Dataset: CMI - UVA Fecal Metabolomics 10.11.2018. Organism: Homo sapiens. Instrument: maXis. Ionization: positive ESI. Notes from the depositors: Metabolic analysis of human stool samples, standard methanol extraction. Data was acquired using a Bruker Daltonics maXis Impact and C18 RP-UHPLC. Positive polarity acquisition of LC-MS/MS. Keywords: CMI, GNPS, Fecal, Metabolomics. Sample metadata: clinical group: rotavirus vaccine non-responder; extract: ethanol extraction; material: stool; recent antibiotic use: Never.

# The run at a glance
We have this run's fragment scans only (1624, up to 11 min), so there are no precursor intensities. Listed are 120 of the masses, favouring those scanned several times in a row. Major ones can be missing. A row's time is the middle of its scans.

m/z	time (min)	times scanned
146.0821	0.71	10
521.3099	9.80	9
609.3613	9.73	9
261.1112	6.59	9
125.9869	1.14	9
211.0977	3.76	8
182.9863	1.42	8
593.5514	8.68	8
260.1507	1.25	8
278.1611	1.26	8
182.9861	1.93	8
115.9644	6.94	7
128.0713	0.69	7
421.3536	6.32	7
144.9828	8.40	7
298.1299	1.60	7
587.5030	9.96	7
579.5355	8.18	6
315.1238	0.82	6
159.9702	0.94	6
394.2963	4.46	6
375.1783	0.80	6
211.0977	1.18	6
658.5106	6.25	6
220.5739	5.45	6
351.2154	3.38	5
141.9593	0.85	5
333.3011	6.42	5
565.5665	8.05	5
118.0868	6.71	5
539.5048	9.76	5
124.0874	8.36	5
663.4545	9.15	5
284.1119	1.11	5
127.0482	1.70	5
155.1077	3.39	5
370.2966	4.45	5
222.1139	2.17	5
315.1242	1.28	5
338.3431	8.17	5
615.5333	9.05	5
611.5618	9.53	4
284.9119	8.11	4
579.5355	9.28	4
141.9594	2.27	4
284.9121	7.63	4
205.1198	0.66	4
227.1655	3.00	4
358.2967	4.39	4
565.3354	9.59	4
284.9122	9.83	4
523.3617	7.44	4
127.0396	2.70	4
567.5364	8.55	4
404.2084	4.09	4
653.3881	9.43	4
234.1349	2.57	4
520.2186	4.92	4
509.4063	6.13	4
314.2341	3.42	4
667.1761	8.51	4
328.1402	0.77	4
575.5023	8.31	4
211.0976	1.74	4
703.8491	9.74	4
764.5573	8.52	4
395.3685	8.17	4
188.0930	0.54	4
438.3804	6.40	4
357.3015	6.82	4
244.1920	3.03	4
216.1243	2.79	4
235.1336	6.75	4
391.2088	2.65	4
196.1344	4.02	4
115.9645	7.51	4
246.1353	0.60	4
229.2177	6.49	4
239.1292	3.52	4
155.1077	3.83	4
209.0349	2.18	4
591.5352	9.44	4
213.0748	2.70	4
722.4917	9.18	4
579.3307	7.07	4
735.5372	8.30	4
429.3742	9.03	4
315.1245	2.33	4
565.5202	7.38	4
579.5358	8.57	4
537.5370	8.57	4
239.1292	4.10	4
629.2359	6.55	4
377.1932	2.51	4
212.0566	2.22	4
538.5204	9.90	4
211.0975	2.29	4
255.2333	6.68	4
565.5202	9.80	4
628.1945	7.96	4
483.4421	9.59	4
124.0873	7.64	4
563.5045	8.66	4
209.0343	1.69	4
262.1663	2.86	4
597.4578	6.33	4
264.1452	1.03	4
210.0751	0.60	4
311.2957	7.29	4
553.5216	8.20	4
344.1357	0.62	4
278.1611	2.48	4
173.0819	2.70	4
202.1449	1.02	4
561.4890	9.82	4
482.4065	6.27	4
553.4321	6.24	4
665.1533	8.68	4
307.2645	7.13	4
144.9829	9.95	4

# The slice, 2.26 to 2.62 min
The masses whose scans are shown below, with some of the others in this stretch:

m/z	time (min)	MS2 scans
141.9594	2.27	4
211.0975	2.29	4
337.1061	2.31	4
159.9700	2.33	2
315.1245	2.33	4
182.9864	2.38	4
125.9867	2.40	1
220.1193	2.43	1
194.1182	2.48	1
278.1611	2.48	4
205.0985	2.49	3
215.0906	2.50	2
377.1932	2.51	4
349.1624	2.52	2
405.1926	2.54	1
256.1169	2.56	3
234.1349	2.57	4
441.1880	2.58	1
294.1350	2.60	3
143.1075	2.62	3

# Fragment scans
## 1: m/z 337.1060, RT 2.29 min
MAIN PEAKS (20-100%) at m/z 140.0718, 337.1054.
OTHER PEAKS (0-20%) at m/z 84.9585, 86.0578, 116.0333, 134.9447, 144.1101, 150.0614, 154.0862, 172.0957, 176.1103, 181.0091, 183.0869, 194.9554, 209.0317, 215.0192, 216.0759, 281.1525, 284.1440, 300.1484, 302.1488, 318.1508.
Composition C18H18NaO5+; not identified further. This ion alone may not settle the call. Much of the strong signal is not assigned to this ion.

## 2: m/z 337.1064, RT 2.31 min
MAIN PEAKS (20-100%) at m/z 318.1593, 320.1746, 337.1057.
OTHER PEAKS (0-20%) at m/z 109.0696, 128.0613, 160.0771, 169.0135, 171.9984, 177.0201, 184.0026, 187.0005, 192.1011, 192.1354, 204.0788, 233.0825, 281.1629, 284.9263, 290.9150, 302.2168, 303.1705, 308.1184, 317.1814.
Ion formula probably C18H18NaO5+. This ion alone may not settle the call.

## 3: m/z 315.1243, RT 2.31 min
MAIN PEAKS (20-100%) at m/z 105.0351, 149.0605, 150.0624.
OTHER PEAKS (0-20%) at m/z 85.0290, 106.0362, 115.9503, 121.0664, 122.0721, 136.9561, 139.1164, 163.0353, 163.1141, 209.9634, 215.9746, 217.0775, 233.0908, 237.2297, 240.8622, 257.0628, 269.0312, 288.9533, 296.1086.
Tentatively Diethylene glycol dibenzoate, O=C(OCCOCCOC(=O)c1ccccc1)c1ccccc1 or a related isomer (C18H18O5, [M+H]+). A better scan would help confirm this. (p = 0.69).
Assigned peaks: m/z 85.0290 C4H5O2+; m/z 149.0605 C9H9O2+
Possible structures for C18H18O5 [M+H]+ (probability): Diethylene glycol dibenzoate, O=C(OCCOCCOC(=O)c1ccccc1)c1ccccc1: 0.39; not listed: 0.61

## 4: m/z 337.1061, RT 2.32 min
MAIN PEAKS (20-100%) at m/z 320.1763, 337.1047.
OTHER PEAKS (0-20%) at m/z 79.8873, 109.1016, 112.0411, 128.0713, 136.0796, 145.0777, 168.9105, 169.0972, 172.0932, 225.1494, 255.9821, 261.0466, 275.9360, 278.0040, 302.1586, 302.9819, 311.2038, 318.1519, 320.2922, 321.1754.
Composition C18H18NaO5+; not identified further. This ion alone may not settle the call.

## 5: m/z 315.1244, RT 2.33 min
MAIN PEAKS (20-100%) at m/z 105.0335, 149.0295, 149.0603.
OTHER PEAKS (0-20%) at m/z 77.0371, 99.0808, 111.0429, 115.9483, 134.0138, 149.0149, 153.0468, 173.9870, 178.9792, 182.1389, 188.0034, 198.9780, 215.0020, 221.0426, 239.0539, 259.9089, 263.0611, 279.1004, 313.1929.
Likely Diethylene glycol dibenzoate, O=C(OCCOCCOC(=O)c1ccccc1)c1ccccc1 or a close isomer (C18H18O5, [M+H]+). (p = 0.75).
Assigned peaks: m/z 99.0808 C6H11O+; m/z 105.0335 C7H5O+; m/z 149.0603 C9H9O2+
Possible structures for C18H18O5 [M+H]+ (probability): Diethylene glycol dibenzoate, O=C(OCCOCCOC(=O)c1ccccc1)c1ccccc1: 0.43; not listed: 0.57

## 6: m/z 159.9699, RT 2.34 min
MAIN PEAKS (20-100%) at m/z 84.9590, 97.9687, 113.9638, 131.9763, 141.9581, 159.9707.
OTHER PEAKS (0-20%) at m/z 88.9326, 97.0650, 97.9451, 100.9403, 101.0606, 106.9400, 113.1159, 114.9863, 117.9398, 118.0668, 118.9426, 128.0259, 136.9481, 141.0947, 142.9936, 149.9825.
Reads as inorganic or metal-containing ion. (p = 0.65)

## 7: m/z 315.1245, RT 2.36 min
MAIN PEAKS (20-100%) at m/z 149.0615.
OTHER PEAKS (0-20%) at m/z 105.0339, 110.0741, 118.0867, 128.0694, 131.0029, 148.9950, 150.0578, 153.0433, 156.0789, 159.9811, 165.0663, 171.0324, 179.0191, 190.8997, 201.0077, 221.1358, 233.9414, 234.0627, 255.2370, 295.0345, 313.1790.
Composition C18H19O5+; not identified further. A better scan would help confirm this. Much of the strong signal is not assigned to this ion.

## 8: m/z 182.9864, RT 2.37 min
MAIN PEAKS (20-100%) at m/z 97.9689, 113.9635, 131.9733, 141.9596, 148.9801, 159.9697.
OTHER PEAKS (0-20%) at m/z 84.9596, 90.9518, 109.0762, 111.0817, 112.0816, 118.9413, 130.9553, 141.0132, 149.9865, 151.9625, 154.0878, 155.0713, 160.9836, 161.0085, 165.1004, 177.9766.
Reads as inorganic or metal-containing ion. (p = 0.80)

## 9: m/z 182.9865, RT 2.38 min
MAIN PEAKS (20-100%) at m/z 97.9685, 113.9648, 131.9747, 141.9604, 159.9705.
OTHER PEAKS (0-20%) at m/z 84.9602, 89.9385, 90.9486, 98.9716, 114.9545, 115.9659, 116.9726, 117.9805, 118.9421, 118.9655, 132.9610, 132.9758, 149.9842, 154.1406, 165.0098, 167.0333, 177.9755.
Reads as inorganic or metal-containing ion. (p = 0.80)

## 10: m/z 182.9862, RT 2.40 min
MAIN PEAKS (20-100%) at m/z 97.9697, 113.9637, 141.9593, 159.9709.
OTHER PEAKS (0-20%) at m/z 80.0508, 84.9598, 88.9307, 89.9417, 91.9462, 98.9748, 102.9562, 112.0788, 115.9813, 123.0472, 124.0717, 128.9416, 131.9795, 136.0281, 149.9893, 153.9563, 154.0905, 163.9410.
Reads as inorganic or metal-containing ion. (p = 0.80)

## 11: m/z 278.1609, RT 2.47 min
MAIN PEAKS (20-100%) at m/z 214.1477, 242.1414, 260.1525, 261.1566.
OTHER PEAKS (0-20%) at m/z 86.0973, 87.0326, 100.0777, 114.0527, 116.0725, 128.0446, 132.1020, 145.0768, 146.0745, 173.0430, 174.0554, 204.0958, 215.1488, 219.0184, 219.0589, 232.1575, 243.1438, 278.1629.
Composition C12H24NO6+; not identified further. A better scan would help confirm this.

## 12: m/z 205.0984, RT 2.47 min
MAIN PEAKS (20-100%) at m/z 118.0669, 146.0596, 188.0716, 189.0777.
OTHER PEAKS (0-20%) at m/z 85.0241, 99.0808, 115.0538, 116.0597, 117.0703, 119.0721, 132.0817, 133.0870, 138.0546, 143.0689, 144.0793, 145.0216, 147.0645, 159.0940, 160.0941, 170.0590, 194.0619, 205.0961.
Composition C11H13N2O2+; not identified further. A better scan would help confirm this.

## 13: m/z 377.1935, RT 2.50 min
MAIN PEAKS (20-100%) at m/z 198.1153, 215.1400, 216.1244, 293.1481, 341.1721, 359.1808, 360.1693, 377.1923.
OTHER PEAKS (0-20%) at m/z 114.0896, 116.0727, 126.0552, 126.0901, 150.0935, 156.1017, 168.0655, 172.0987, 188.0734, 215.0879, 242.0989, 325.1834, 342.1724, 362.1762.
Ion C16H29N2O8+, likely [M+H]+ of C16H28N2O8; structure open. A better scan would help confirm this. (p = 0.75).
Assigned peaks: m/z 126.0552 C6H8NO2+; m/z 156.1017 C8H14NO2+; m/z 168.0655 C8H10NO3+; m/z 198.1153 C13H14N2+•; m/z 215.0879 C5H15N2O7+; m/z 215.1400 C10H19N2O3+; m/z 216.1244 C10H18NO4+; m/z 341.1721 C16H25N2O6+ loss of 2 H2O; m/z 377.1923 C16H29N2O8+ (precursor)

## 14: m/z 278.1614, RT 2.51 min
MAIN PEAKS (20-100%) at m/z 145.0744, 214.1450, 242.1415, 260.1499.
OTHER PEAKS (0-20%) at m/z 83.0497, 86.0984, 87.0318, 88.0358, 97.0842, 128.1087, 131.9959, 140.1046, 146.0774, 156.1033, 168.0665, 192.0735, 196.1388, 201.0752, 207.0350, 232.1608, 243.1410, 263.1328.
Composition C12H24NO6+; not identified further. A better scan would help confirm this. (p = 0.93).
Assigned peaks: m/z 83.0497 C5H7O+; m/z 156.1033 C8H14NO2+; m/z 214.1450 C11H20NO3+ loss of CH2O2 + H2O; m/z 260.1499 C12H22NO5+ loss of H2O

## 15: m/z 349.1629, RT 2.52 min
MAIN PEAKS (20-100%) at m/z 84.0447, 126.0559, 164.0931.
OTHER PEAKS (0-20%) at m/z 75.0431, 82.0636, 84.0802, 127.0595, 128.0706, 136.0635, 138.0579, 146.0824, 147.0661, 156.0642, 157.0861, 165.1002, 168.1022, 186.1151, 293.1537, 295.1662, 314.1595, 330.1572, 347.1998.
Low-mass fragments fit 126.0559 C6H8NO2+, 84.0447 C4H6NO+. Often a marker: 84.0447 (glutamate or glutamine fragment); isomers are possible.

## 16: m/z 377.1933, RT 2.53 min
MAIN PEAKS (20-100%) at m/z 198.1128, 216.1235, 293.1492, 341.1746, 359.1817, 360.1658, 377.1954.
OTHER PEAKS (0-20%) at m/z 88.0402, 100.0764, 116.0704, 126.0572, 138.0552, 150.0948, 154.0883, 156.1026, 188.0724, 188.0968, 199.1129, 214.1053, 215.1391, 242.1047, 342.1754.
Ion C16H29N2O8+, likely [M+H]+ of C16H28N2O8; structure open. (p = 0.93). Likely class: Carboxylic acids and derivatives.
Assigned peaks: m/z 88.0402 C3H6NO2+; m/z 100.0764 C5H10NO+; m/z 116.0704 C5H10NO2+; m/z 138.0552 C7H8NO2+; m/z 156.1026 C8H14NO2+; m/z 188.0724 C11H10NO2+; m/z 198.1128 C10H16NO3+; m/z 199.1129 C14H15O+; m/z 215.1391 C10H19N2O3+; m/z 216.1235 C10H18NO4+; m/z 242.1047 C11H16NO5+; m/z 359.1817 C16H27N2O7+ loss of H2O; m/z 360.1658 C16H26NO8+ loss of NH3; m/z 377.1954 C16H29N2O8+ (precursor)
Possible structures for C16H28N2O8 [M+H]+ (probability): CC(C)C(NCC(=O)C(O)C(O)C(O)CO)C(=O)N1CCCC1C(=O)O (in silico): 0.11; not listed: 0.89

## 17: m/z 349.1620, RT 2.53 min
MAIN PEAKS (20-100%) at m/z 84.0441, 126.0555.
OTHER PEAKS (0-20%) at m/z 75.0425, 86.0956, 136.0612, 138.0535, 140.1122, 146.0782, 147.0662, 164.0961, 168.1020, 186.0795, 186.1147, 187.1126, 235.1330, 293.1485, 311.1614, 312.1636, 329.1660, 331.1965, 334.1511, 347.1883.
Low-mass fragments fit 126.0555 C6H8NO2+, 84.0441 C4H6NO+. Often a marker: 84.0441 (glutamate or glutamine fragment); isomers are possible. Candidate ion formulas, none certain: C14H25N2O8+, score 0.24.

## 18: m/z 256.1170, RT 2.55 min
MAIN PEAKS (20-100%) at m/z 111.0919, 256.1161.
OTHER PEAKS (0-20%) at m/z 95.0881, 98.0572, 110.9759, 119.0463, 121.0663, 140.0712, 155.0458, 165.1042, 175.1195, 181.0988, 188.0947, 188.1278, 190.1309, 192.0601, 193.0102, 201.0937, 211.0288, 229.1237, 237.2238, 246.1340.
Composition C10H19NNaO5+; not identified further. This ion alone may not settle the call.

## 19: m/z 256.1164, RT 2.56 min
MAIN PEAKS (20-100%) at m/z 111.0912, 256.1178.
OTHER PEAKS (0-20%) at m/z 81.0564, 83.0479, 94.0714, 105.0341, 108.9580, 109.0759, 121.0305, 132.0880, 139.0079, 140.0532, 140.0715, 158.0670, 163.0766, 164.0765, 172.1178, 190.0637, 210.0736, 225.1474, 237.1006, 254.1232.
Composition C10H19NNaO5+; not identified further. This ion alone may not settle the call.

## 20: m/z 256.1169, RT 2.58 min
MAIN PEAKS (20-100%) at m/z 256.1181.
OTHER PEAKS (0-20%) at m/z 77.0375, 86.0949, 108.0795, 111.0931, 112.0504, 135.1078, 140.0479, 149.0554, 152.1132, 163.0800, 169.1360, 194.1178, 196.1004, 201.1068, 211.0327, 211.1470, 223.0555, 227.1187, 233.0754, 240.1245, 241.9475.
Composition C10H19NNaO5+; not identified further. This ion alone may not settle the call.

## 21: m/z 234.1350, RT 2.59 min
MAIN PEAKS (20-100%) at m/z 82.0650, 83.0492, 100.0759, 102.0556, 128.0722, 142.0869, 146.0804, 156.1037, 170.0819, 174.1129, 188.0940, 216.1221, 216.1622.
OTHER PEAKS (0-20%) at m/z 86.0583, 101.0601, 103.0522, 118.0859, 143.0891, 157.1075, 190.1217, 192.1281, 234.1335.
Composition C10H20NO5+; not identified further. This ion alone may not settle the call. (p = 0.97).
Assigned peaks: m/z 82.0650 C5H8N+; m/z 83.0492 C5H7O+; m/z 100.0759 C5H10NO+; m/z 101.0601 C5H9O2+; m/z 102.0556 C4H8NO2+; m/z 118.0859 C5H12NO2+; m/z 128.0722 C6H10NO2+; m/z 142.0869 C7H12NO2+ loss of C3H8O3; m/z 170.0819 C8H12NO3+; m/z 174.1129 C8H16NO3+ loss of C2H4O2; m/z 234.1335 C10H20NO5+ (precursor)

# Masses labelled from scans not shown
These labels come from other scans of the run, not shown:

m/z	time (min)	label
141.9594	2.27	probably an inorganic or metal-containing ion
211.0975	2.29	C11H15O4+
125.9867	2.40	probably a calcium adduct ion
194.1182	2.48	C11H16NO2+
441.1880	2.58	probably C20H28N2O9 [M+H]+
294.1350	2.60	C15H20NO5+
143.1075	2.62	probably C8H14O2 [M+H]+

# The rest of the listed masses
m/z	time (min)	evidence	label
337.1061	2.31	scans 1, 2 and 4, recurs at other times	probably C18H18NaO5+ (the spectrum may be mixed) (perhaps background, or a peak's tail)
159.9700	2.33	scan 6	probably an inorganic or metal-containing ion
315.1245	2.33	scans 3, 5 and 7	likely Diethylene glycol dibenzoate or an isomer, C18H18O5 [M+H]+, usually a lab contaminant
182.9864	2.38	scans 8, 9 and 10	probably an inorganic or metal-containing ion
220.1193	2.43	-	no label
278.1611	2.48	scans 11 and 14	probably C12H24NO6+
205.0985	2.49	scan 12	probably C11H13N2O2+
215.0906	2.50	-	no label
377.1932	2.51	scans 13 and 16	probably C16H28N2O8 [M+H]+
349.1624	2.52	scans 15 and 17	no label
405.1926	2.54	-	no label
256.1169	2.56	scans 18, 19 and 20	probably C10H19NNaO5+
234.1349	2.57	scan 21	probably C10H20NO5+